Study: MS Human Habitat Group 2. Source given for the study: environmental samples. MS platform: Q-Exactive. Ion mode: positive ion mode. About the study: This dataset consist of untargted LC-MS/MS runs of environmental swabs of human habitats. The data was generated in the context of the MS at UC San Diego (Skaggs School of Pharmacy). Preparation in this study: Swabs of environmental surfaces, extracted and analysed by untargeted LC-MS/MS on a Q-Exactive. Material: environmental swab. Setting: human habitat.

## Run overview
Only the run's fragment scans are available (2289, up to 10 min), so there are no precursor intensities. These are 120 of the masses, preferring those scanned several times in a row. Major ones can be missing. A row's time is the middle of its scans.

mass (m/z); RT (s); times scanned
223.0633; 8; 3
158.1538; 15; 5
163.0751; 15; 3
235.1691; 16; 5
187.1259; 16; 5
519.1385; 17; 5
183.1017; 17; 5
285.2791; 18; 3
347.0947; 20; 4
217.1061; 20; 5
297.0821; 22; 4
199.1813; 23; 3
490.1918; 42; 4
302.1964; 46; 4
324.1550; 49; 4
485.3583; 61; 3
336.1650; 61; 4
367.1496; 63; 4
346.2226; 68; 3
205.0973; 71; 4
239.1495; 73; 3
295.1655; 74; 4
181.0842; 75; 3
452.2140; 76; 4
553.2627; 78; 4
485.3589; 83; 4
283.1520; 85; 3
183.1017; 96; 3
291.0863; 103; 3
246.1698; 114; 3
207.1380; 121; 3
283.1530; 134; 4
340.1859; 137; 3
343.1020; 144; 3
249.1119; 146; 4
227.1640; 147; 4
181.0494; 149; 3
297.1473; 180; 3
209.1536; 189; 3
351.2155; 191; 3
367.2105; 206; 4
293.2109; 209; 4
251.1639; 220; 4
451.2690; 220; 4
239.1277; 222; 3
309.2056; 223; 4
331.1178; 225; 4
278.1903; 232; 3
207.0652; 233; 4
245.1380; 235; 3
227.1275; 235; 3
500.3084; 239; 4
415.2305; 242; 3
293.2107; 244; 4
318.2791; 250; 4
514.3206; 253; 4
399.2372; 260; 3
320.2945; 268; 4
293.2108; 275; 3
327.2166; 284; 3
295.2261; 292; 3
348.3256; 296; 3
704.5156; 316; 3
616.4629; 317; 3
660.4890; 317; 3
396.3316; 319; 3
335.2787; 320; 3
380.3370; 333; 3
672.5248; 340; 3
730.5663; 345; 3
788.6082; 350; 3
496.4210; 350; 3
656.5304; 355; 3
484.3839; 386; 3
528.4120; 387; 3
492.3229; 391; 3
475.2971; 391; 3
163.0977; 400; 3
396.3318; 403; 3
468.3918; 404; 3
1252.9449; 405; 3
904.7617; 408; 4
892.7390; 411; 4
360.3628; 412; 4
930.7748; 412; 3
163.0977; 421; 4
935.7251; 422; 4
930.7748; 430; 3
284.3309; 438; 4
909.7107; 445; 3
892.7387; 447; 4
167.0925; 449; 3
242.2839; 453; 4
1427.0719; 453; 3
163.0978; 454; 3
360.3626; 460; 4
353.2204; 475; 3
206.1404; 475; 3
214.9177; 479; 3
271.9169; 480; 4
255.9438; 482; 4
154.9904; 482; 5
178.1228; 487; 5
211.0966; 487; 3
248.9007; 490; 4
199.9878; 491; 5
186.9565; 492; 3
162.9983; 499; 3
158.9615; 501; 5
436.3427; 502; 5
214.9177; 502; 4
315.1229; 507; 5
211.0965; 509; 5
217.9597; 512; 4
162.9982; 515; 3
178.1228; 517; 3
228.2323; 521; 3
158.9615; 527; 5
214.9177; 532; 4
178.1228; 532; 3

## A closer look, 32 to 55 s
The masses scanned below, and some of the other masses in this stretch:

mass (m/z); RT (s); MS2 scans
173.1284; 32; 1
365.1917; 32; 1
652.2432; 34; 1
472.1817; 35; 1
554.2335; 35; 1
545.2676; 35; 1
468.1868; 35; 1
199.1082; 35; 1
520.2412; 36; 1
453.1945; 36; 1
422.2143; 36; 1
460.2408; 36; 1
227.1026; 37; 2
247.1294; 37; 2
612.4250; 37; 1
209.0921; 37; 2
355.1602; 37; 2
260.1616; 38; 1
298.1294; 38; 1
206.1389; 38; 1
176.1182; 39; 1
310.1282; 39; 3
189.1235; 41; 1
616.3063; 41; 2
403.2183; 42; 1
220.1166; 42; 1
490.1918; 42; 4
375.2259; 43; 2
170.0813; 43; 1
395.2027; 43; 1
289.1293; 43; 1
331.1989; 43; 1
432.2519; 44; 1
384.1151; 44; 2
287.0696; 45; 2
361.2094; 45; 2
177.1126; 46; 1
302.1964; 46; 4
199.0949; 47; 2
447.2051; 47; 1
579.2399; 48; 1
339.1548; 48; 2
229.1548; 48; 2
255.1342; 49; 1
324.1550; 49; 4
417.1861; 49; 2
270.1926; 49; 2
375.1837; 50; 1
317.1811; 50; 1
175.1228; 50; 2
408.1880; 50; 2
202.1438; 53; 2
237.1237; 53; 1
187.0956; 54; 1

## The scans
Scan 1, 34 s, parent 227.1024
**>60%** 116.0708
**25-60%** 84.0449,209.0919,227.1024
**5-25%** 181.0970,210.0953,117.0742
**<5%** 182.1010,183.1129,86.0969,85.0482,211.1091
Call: Composition C10H15N2O4+; not identified further. May be an in-source fragment. (p = 1.00).
Peak formulas, by exact mass:
  227.1024 C10H15N2O4+ (precursor)
  209.0919 C10H13N2O3+ loss of H2O
  181.0970 C9H13N2O2+ loss of CH2O2
  116.0708 C5H10NO2+ loss of C5H5NO2
  84.0449 C4H6NO+ loss of C6H9NO3

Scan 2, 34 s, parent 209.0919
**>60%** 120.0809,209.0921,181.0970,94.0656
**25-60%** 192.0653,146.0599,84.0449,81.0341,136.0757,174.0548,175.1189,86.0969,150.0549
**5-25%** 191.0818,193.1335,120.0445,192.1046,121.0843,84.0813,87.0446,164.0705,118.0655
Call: Composition C10H13N2O3+; not identified further. (p = 1.00).
Peak formulas, by exact mass:
  209.0921 C10H13N2O3+ (precursor)
  192.0653 C10H10NO3+ loss of NH3
  191.0818 C10H11N2O2+ loss of H2O
  181.0970 C9H13N2O2+ loss of CO
  174.0548 C10H8NO2+ loss of H2O + NH3
  164.0705 C9H10NO2+ loss of CH3NO
  150.0549 C8H8NO2+ loss of C2H5NO
  146.0599 C9H8NO+ loss of CH5NO2
  136.0757 C8H10NO+ loss of C2H3NO2
  120.0809 C8H10N+ loss of C2H3NO3
  120.0445 C7H6NO+ loss of C3H7NO2
  118.0655 C8H8N+ loss of C2H5NO3
  94.0656 C6H8N+ loss of C4H5NO3
  87.0446 C4H7O2+ loss of C6H6N2O
  84.0813 C5H10N+ loss of C5H3NO3
  84.0449 C4H6NO+ loss of C6H7NO2
  81.0341 C5H5O+ loss of C5H8N2O2

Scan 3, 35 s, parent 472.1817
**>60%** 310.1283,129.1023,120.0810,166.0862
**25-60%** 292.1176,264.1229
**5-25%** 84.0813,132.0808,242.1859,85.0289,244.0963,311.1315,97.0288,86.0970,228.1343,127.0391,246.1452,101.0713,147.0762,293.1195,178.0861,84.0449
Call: Composition C21H30NO11+; not identified further. Another ion of the same compound would help confirm this. (p = 0.96).
Peak formulas, by exact mass:
  310.1283 C15H20NO6+ loss of C6H10O5
  292.1176 C15H18NO5+ loss of C6H12O6
  264.1229 C14H18NO4+
  244.0963 C14H14NO3+
  178.0861 C10H12NO2+
  166.0862 C9H12NO2+
  132.0808 C9H10N+
  127.0391 C6H7O3+
  120.0810 C8H10N+
  97.0288 C5H5O2+
  86.0970 C5H12N+
  85.0289 C4H5O2+
  84.0813 C5H10N+
  84.0449 C4H6NO+

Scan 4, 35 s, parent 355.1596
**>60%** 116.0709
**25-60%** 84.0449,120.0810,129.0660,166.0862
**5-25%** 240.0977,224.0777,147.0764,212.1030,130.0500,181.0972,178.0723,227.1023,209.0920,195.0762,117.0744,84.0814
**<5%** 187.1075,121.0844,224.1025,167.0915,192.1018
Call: Ion C15H23N4O6+, likely [M+H]+ of C15H22N4O6; structure open. (p = 0.97).
Peak formulas, by exact mass:
  240.0977 C10H14N3O4+ loss of C5H9NO2
  227.1023 C10H15N2O4+ loss of C5H8N2O2
  224.1025 C10H14N3O3+ loss of C5H9NO3
  212.1030 C9H14N3O3+ loss of C6H9NO3
  209.0920 C10H13N2O3+ loss of C5H10N2O3
  195.0762 C9H11N2O3+ loss of C6H12N2O3
  187.1075 C8H15N2O3+ loss of C7H8N2O3
  181.0972 C9H13N2O2+ loss of C6H10N2O4
  166.0862 C9H12NO2+ loss of C6H11N3O4
  147.0764 C5H11N2O3+
  130.0500 C5H8NO3+
  129.0660 C5H9N2O2+
  120.0810 C8H10N+
  116.0709 C5H10NO2+
  84.0814 C5H10N+
  84.0449 C4H6NO+
Structure candidates for C15H22N4O6 [M+H]+, most likely first:
  NC(=O)CCC(NC(=O)C1CCC(=O)N1)C(=O)N1CCCC1C(=O)O (in silico): 21%
  other: 79%

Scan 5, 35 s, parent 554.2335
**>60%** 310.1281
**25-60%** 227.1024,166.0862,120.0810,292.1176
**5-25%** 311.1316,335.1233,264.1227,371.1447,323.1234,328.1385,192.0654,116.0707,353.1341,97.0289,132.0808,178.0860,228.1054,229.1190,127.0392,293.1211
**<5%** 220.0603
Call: Small ions: 132.0808 C9H10N+, 127.0392 C6H7O3+, 120.0810 C8H10N+, 116.0707 C5H10NO2+, 97.0289 C5H5O2+.

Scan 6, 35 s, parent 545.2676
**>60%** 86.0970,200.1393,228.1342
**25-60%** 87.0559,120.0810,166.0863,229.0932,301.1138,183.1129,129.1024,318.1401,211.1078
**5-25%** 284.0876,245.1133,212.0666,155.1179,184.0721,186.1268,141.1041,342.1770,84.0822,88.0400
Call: Ion C21H37N8O9+, likely [M+H]+ of C21H36N8O9; structure open. (p = 0.98).
Peak formulas, by exact mass:
  318.1401 C11H20N5O6+
  301.1138 C11H17N4O6+
  284.0876 C11H14N3O6+
  245.1133 C10H17N2O5+
  229.0932 C8H13N4O4+
  228.1342 C10H18N3O3+
  212.0666 C8H10N3O4+
  211.1078 C10H15N2O3+
  200.1393 C9H18N3O2+
  183.1129 C9H15N2O2+
  166.0863 C9H12NO2+
  155.1179 C8H15N2O+
  129.1024 C6H13N2O+
  120.0810 C8H10N+
  88.0400 C3H6NO2+
  87.0559 C3H7N2O+
  86.0970 C5H12N+

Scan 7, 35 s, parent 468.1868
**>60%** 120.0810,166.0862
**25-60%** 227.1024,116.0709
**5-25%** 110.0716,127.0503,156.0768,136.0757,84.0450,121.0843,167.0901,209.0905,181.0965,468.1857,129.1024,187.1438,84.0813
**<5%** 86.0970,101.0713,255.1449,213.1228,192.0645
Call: Small ions: 156.0768 C6H10N3O2+, 136.0757 C8H10NO+, 129.1024 C6H13N2O+, 127.0503 C5H7N2O2+, 120.0810 C8H10N+, 116.0709 C5H10NO2+, 84.0813 C5H10N+, 84.0450 C4H6NO+. Ranked ion formulas (unconfirmed): C23H26N5O6+, score 0.21.

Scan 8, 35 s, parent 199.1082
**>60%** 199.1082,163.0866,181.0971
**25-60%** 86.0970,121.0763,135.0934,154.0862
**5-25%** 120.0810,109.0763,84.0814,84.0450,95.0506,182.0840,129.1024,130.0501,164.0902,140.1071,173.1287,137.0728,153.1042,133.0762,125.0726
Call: Ion C9H15N2O3+, likely [M+H]+ of C9H14N2O3; structure open. (p = 0.92).
Peak formulas, by exact mass:
  199.1082 C9H15N2O3+ (precursor)
  181.0971 C9H13N2O2+ loss of H2O
  163.0866 C9H11N2O+ loss of 2 H2O
  154.0862 C8H12NO2+ loss of CH3NO
  140.1071 C8H14NO+ loss of CHNO2
  130.0501 C5H8NO3+ loss of C4H7N
  129.1024 C6H13N2O+ loss of C3H2O2
  121.0763 C7H9N2+ loss of C2H6O3
  120.0810 C8H10N+ loss of CH5NO3
  109.0763 C6H9N2+ loss of C3H6O3
  86.0970 C5H12N+ loss of C4H3NO3
  84.0814 C5H10N+ loss of C4H5NO3
  84.0450 C4H6NO+ loss of C5H9NO2
Structure candidates for C9H14N2O3 [M+H]+, most likely first:
  2-Methyl-3-(2',3',4'-trihydroxybutyl)pyrazine, Cc1nccnc1CC(O)C(O)CO: 36%
  4-(6-methylpyrazin-2-yl)butane-1,2,3-triol, Cc1cncc(CC(O)C(O)CO)n1: 13%
  other: 51%

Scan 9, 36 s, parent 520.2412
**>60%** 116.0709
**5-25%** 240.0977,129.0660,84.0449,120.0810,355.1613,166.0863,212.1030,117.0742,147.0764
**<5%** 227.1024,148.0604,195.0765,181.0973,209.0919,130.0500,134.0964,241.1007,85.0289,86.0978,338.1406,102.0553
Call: Ion C24H34N5O8+, likely [M+H]+ of C24H33N5O8; structure open. (p = 0.74).
Peak formulas, by exact mass:
  355.1613 C15H23N4O6+ loss of C9H11NO2
  240.0977 C10H14N3O4+
  227.1024 C10H15N2O4+
  212.1030 C9H14N3O3+
  166.0863 C9H12NO2+
  148.0604 C5H10NO4+
  147.0764 C5H11N2O3+
  129.0660 C5H9N2O2+
  120.0810 C8H10N+
  116.0709 C5H10NO2+
  84.0449 C4H6NO+

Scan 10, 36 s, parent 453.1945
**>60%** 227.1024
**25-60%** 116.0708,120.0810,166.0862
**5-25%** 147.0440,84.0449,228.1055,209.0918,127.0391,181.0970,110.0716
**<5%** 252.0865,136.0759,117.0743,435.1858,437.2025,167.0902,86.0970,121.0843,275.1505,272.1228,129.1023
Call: Composition C20H29N4O8+; not identified further. (p = 0.93).
Peak formulas, by exact mass:
  252.0865 C12H14NO5+
  227.1024 C10H15N2O4+
  209.0918 C10H13N2O3+
  181.0970 C9H13N2O2+
  166.0862 C9H12NO2+
  147.0440 C9H7O2+
  127.0391 C6H7O3+
  120.0810 C8H10N+
  116.0708 C5H10NO2+
  110.0716 C5H8N3+
  84.0449 C4H6NO+

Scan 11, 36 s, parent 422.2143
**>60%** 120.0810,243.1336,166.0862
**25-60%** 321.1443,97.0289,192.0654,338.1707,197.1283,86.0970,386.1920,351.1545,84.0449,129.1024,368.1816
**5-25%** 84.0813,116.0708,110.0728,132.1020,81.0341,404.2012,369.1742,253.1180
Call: Mass differences fit 3 H2O to 368.1816. Small ions: 132.1020 C6H14NO2+, 129.1024 C6H13N2O+, 120.0810 C8H10N+, 116.0708 C5H10NO2+, 97.0289 C5H5O2+, 86.0970 C5H12N+, 84.0813 C5H10N+, 84.0449 C4H6NO+, 81.0341 C5H5O+.

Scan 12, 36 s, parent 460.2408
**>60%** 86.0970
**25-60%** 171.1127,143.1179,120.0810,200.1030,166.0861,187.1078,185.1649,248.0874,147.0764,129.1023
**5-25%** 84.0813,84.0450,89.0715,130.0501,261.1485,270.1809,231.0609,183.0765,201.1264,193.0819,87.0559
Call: Small ions: 147.0764 C5H11N2O3+, 143.1179 C7H15N2O+, 130.0501 C5H8NO3+, 129.1023 C6H13N2O+, 120.0810 C8H10N+, 89.0715 C3H9N2O+, 87.0559 C3H7N2O+, 86.0970 C5H12N+, 84.0813 C5H10N+, 84.0450 C4H6NO+. Ranked ion formulas (unconfirmed): C19H34N5O8+, score 0.09.

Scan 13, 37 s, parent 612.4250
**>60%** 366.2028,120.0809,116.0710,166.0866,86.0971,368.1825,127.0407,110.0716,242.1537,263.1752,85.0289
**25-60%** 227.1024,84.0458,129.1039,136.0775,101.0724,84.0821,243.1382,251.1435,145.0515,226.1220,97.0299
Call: Small ions: 120.0809 C8H10N+, 116.0710 C5H10NO2+, 86.0971 C5H12N+, 85.0289 C4H5O2+.

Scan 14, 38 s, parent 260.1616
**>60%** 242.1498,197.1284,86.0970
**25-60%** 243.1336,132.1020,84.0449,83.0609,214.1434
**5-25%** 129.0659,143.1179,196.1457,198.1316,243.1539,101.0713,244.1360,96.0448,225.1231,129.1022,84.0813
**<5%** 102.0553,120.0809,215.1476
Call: Ion C11H22N3O4+, likely [M+H]+ of C11H21N3O4; structure open. (p = 0.98). Likely class: Carboxylic acids and derivatives.
Peak formulas, by exact mass:
  243.1336 C11H19N2O4+ loss of NH3
  242.1498 C11H20N3O3+ loss of H2O
  225.1231 C11H17N2O3+ loss of H2O + NH3
  197.1284 C10H17N2O2+ loss of CH5NO2
  143.1179 C7H15N2O+ loss of C4H7NO3
  132.1020 C6H14NO2+ loss of C5H8N2O2
  129.1022 C6H13N2O+ loss of C5H9NO3
  129.0659 C5H9N2O2+ loss of C6H13NO2
  120.0809 C8H10N+
  102.0553 C4H8NO2+ loss of C7H14N2O2
  101.0713 C4H9N2O+ loss of C7H13NO3
  96.0448 C5H6NO+ loss of C6H16N2O3
  86.0970 C5H12N+ loss of C6H10N2O4
  84.0813 C5H10N+ loss of C6H12N2O4
  84.0449 C4H6NO+ loss of C7H16N2O3
  83.0609 C4H7N2+ loss of C7H15NO4
Structure candidates for C11H21N3O4 [M+H]+, most likely first:
  Gln-Ile, CCC(C)C(NC(=O)C(N)CCC(N)=O)C(=O)O: 10%
  Gln-Leu, CC(C)CC(NC(=O)C(N)CCC(N)=O)C(=O)O: 6%
  other: 84%

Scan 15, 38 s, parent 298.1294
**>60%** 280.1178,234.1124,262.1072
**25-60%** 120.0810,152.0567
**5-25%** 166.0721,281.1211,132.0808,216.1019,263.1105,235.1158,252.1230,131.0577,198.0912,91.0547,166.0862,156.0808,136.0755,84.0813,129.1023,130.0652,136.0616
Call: Ion C14H20NO6+, likely [M+H]+ of C14H19NO6; structure open. (p = 0.95). Likely class: Carboxylic acids and derivatives.
Peak formulas, by exact mass:
  280.1178 C14H18NO5+ loss of H2O
  262.1072 C14H16NO4+ loss of 2 H2O
  252.1230 C13H18NO4+ loss of CH2O2
  234.1124 C13H16NO3+ loss of CH2O2 + H2O
  216.1019 C13H14NO2+
  198.0912 C13H12NO+
  166.0862 C9H12NO2+ loss of C5H8O4
  166.0721 C5H12NO5+ loss of C9H8O
  156.0808 C11H10N+
  136.0755 C8H10NO+ loss of C6H10O5
  132.0808 C9H10N+ loss of C5H10O6
  130.0652 C9H8N+ loss of C5H12O6
  120.0810 C8H10N+ loss of C6H10O6
  91.0547 C7H7+
  84.0813 C5H10N+
Structure candidates for C14H19NO6 [M+H]+, most likely first:
  O=C(O)C(Cc1ccccc1)NCC1(O)OCC(O)C1O: 24%
  O=C(O)C(Cc1ccccc1)NCC(=O)C(O)C(O)CO: 19%
  other: 57%

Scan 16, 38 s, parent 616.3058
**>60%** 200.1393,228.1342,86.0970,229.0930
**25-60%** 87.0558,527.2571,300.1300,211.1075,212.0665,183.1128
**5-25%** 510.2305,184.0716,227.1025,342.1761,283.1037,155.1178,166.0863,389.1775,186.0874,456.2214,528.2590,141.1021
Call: Ion C24H42N9O10+, likely [M+H]+ of C24H41N9O10; structure open. (p = 0.99). Likely class: Polypeptides.
Peak formulas, by exact mass:
  527.2571 C21H35N8O8+ loss of C3H7NO2
  510.2305 C21H32N7O8+ loss of C3H10N2O2
  389.1775 C14H25N6O7+
  228.1342 C10H18N3O3+
  227.1025 C10H15N2O4+
  212.0665 C8H10N3O4+
  211.1075 C10H15N2O3+
  200.1393 C9H18N3O2+
  186.0874 C7H12N3O3+
  184.0716 C7H10N3O3+
  183.1128 C9H15N2O2+
  166.0863 C9H12NO2+
  155.1178 C8H15N2O+
  141.1021 C7H13N2O+
  87.0558 C3H7N2O+
  86.0970 C5H12N+

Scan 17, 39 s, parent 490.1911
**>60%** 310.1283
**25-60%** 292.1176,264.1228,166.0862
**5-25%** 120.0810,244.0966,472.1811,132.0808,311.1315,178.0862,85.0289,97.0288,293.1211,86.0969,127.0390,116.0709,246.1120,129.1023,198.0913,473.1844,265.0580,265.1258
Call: Ion C21H32NO12+, likely [M+H]+ of C21H31NO12; structure open. (p = 0.97).
Peak formulas, by exact mass:
  472.1811 C21H30NO11+ loss of H2O
  310.1283 C15H20NO6+ loss of C6H12O6
  292.1176 C15H18NO5+ loss of C6H14O7
  264.1228 C14H18NO4+
  246.1120 C14H16NO3+
  244.0966 C14H14NO3+
  198.0913 C13H12NO+
  178.0862 C10H12NO2+
  166.0862 C9H12NO2+
  132.0808 C9H10N+
  127.0390 C6H7O3+
  120.0810 C8H10N+
  116.0709 C5H10NO2+
  97.0288 C5H5O2+
  86.0969 C5H12N+
  85.0289 C4H5O2+
Structure candidates for C21H31NO12 [M+H]+, most likely first:
  O=C(O)C(Cc1ccccc1)NCC1(O)OCC(O)C(OC2OC(CO)C(O)C(O)C2O)C1O: 19%
  O=C(O)C(Cc1ccccc1)NCC1(O)OC(CO)C(OC2OC(CO)C(O)C(O)C2O)C1O (in silico): 5%
  other: 76%

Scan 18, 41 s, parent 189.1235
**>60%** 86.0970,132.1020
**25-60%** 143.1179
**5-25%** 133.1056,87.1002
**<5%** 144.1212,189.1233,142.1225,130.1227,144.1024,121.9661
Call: Ion C8H17N2O3+, likely [M+H]+ of C8H16N2O3; structure open. (p = 0.96). Likely class: Carboxylic acids and derivatives.
Peak formulas, by exact mass:
  189.1233 C8H17N2O3+ (precursor)
  143.1179 C7H15N2O+ loss of CH2O2
  132.1020 C6H14NO2+ loss of C2H3NO
  86.0970 C5H12N+ loss of C3H5NO3
Structure candidates for C8H16N2O3 [M+H]+, most likely first:
  Gly-Ile, CCC(C)C(NC(=O)CN)C(=O)O: 15%
  Gly-Leu, CC(C)CC(NC(=O)CN)C(=O)O: 12%
  other: 73%

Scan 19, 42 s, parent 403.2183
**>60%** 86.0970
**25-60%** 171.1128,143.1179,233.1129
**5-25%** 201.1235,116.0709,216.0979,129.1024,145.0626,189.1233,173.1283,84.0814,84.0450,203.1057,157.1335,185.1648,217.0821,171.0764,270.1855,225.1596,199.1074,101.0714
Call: Best ion formula, uncertain: C17H31N4O7+. The call may need more than this one scan. (p = 0.62).
Peak formulas, by exact mass:
  233.1129 C9H17N2O5+ loss of C8H14N2O2
  225.1596 C12H21N2O2+ loss of C5H10N2O5
  217.0821 C8H13N2O5+ loss of C9H18N2O2
  216.0979 C8H14N3O4+ loss of C9H17NO3
  201.1235 C9H17N2O3+
  199.1074 C9H15N2O3+
  189.1233 C8H17N2O3+
  185.1648 C10H21N2O+
  173.1283 C8H17N2O2+
  171.1128 C8H15N2O2+
  171.0764 C7H11N2O3+
  157.1335 C8H17N2O+
  145.0626 C8H7N3+•
  143.1179 C7H15N2O+
  129.1024 C6H13N2O+
  116.0709 C5H10NO2+
  101.0714 C4H9N2O+
  86.0970 C5H12N+
  84.0814 C5H10N+
  84.0450 C4H6NO+

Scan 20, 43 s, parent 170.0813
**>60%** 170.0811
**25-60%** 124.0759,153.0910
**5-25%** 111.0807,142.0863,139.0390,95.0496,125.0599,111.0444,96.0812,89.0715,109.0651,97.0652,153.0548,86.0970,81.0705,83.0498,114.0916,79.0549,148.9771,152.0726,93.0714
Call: Composition C8H12NO3+; not identified further. (p = 0.99).
Peak formulas, by exact mass:
  170.0811 C8H12NO3+ (precursor)
  153.0548 C8H9O3+ loss of NH3
  142.0863 C7H12NO2+ loss of CO
  139.0390 C7H7O3+ loss of CH5N
  125.0599 C7H9O2+ loss of CH3NO
  124.0759 C7H10NO+ loss of CH2O2
  114.0916 C6H12NO+ loss of C2O2
  111.0807 C7H11O+ loss of CHNO2
  111.0444 C6H7O2+ loss of C2H5NO
  109.0651 C7H9O+ loss of CH3NO2
  97.0652 C6H9O+ loss of C2H3NO2
  96.0812 C6H10N+ loss of C2H2O3
  95.0496 C6H7O+ loss of C2H5NO2
  86.0970 C5H12N+ loss of C3O3
  83.0498 C5H7O+ loss of C3H5NO2
  81.0705 C6H9+ loss of C2H3NO3
  79.0549 C6H7+ loss of C2H5NO3

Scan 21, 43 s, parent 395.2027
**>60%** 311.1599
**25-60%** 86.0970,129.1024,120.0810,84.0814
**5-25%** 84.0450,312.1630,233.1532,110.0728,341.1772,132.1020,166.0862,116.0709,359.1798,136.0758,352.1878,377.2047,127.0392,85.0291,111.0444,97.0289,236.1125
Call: Best ion formula, uncertain: C16H31N2O9+. (p = 0.74).
Peak formulas, by exact mass:
  359.1798 C16H27N2O7+ loss of 2 H2O
  311.1599 C15H23N2O5+
  236.1125 C9H18NO6+ loss of C7H13NO3
  233.1532 C15H21O2+
  166.0862 C9H12NO2+
  136.0758 C8H10NO+
  132.1020 C6H14NO2+
  129.1024 C6H13N2O+
  127.0392 C6H7O3+
  120.0810 C8H10N+
  116.0709 C5H10NO2+
  111.0444 C6H7O2+
  97.0289 C5H5O2+
  86.0970 C5H12N+
  85.0291 C4H5O2+
  84.0814 C5H10N+
  84.0450 C4H6NO+

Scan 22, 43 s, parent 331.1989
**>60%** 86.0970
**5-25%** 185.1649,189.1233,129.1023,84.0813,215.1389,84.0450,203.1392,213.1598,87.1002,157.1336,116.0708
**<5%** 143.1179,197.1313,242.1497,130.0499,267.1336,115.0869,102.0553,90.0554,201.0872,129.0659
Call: Ion C14H27N4O5+, likely [M+H]+ of C14H26N4O5; structure open. (p = 0.93).
Peak formulas, by exact mass:
  267.1336 C13H19N2O4+
  242.1497 C11H20N3O3+ loss of C3H7NO2
  215.1389 C10H19N2O3+ loss of C4H8N2O2
  213.1598 C11H21N2O2+ loss of C3H6N2O3
  203.1392 C9H19N2O3+ loss of C5H8N2O2
  189.1233 C8H17N2O3+ loss of C6H10N2O2
  185.1649 C10H21N2O+ loss of C4H6N2O4
  157.1336 C8H17N2O+ loss of C6H10N2O4
  143.1179 C7H15N2O+ loss of C7H12N2O4
  130.0499 C5H8NO3+
  129.1023 C6H13N2O+
  116.0708 C5H10NO2+
  86.0970 C5H12N+
  84.0813 C5H10N+
  84.0450 C4H6NO+

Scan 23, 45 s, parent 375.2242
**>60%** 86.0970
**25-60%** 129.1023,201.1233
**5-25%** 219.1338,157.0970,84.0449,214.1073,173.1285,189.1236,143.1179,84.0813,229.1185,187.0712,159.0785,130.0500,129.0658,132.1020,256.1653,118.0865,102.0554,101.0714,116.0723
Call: Ion C16H31N4O6+, likely [M+H]+ of C16H30N4O6; structure open. (p = 0.81). Likely class: Polypeptides. A better scan would help confirm this.
Peak formulas, by exact mass:
  256.1653 C12H22N3O3+ loss of C4H9NO3
  229.1185 C10H17N2O4+ loss of C6H14N2O2
  219.1338 C9H19N2O4+ loss of C7H12N2O2
  214.1073 C10H16NO4+ loss of C6H15N3O2
  201.1233 C9H17N2O3+ loss of C7H14N2O3
  189.1236 C8H17N2O3+ loss of C8H14N2O3
  187.0712 C7H11N2O4+ loss of C9H20N2O2
  173.1285 C8H17N2O2+
  157.0970 C7H13N2O2+
  143.1179 C7H15N2O+
  132.1020 C6H14NO2+
  130.0500 C5H8NO3+
  129.1023 C6H13N2O+
  129.0658 C5H9N2O2+
  118.0865 C5H12NO2+
  102.0554 C4H8NO2+
  101.0714 C4H9N2O+
  86.0970 C5H12N+
  84.0813 C5H10N+
  84.0449 C4H6NO+

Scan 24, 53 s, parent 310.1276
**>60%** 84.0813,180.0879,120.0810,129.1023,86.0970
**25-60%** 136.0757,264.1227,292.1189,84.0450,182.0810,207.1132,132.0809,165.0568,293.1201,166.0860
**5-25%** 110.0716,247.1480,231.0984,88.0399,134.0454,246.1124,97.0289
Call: Ion C15H20NO6+, likely [M+H]+ of C15H19NO6; structure open. (p = 0.72).
Peak formulas, by exact mass:
  292.1189 C15H18NO5+ loss of H2O
  264.1227 C14H18NO4+ loss of CH2O2
  246.1124 C14H16NO3+ loss of CH2O2 + H2O
  182.0810 C9H12NO3+ loss of C6H8O3
  166.0860 C9H12NO2+ loss of C6H8O4
  165.0568 C12H7N+•
  136.0757 C8H10NO+ loss of C7H10O5
  134.0454 C4H8NO4+ loss of C11H12O2
  132.0809 C9H10N+ loss of C6H10O6
  120.0810 C8H10N+ loss of C7H10O6
  97.0289 C5H5O2+
  88.0399 C3H6NO2+
  86.0970 C5H12N+
  84.0813 C5H10N+
  84.0450 C4H6NO+
Structure candidates for C15H19NO6 [M+H]+, most likely first:
  CC(CCC(=O)O)C(=O)NC(Cc1ccc(O)cc1)C(=O)O: 15%
  other: 85%

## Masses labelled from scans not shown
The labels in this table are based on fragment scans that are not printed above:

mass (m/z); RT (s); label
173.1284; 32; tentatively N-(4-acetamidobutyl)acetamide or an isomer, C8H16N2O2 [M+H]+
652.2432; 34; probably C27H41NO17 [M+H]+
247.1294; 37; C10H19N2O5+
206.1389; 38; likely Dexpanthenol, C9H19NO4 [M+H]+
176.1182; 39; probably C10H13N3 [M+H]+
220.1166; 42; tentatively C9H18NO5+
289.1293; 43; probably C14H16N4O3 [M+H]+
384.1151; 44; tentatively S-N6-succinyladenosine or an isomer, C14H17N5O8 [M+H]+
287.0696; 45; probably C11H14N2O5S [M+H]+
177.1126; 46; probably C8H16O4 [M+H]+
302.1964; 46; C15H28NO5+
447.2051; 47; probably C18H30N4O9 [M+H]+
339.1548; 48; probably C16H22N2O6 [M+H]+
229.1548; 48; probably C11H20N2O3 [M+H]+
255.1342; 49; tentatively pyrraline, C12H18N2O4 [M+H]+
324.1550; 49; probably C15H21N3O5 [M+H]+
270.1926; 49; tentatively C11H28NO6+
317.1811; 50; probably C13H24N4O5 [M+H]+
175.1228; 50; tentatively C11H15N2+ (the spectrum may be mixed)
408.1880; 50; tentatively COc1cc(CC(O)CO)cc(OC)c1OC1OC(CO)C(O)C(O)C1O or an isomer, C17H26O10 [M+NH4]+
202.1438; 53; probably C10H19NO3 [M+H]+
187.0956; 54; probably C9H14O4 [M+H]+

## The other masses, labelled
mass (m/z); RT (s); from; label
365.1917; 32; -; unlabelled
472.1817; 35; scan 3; probably C21H30NO11+
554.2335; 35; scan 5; unlabelled
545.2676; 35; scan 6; probably C21H36N8O9 [M+H]+
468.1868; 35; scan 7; unlabelled
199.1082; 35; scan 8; probably C9H14N2O3 [M+H]+
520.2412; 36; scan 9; probably C24H33N5O8 [M+H]+
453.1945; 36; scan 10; C20H29N4O8+
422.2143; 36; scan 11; unlabelled
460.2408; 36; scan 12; unlabelled
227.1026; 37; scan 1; C10H15N2O4+
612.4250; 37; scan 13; unlabelled
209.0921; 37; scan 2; C10H13N2O3+
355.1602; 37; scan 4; probably C15H22N4O6 [M+H]+
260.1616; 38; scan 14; probably C11H21N3O4 [M+H]+
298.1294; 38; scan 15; probably C14H19NO6 [M+H]+
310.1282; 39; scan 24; probably C15H19NO6 [M+H]+
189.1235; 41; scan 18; probably C8H16N2O3 [M+H]+
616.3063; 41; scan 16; probably C24H41N9O10 [M+H]+
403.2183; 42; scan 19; tentatively C17H31N4O7+
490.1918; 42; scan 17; probably C21H31NO12 [M+H]+
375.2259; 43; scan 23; probably C16H30N4O6 [M+H]+
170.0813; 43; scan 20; C8H12NO3+
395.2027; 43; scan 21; tentatively C16H31N2O9+
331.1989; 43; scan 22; probably C14H26N4O5 [M+H]+
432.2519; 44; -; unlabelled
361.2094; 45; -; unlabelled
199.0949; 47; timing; probably [M+Na]+ of the molecule that gives 177.1126 (C8H16O4)
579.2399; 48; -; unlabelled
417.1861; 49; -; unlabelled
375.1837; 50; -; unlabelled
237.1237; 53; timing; probably [M+H-H2O]+ of the molecule that gives 255.1342 (tentatively pyrraline)

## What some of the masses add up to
- At 46 s, 2 masses probably come from one molecule, C8H16O4: 177.1126 [M+H]+ and 199.0949 [M+Na]+.
- At 49 s, 2 masses probably come from one molecule, tentatively pyrraline (C12H18N2O4): 255.1342 [M+H]+ and 237.1237 [M+H-H2O]+.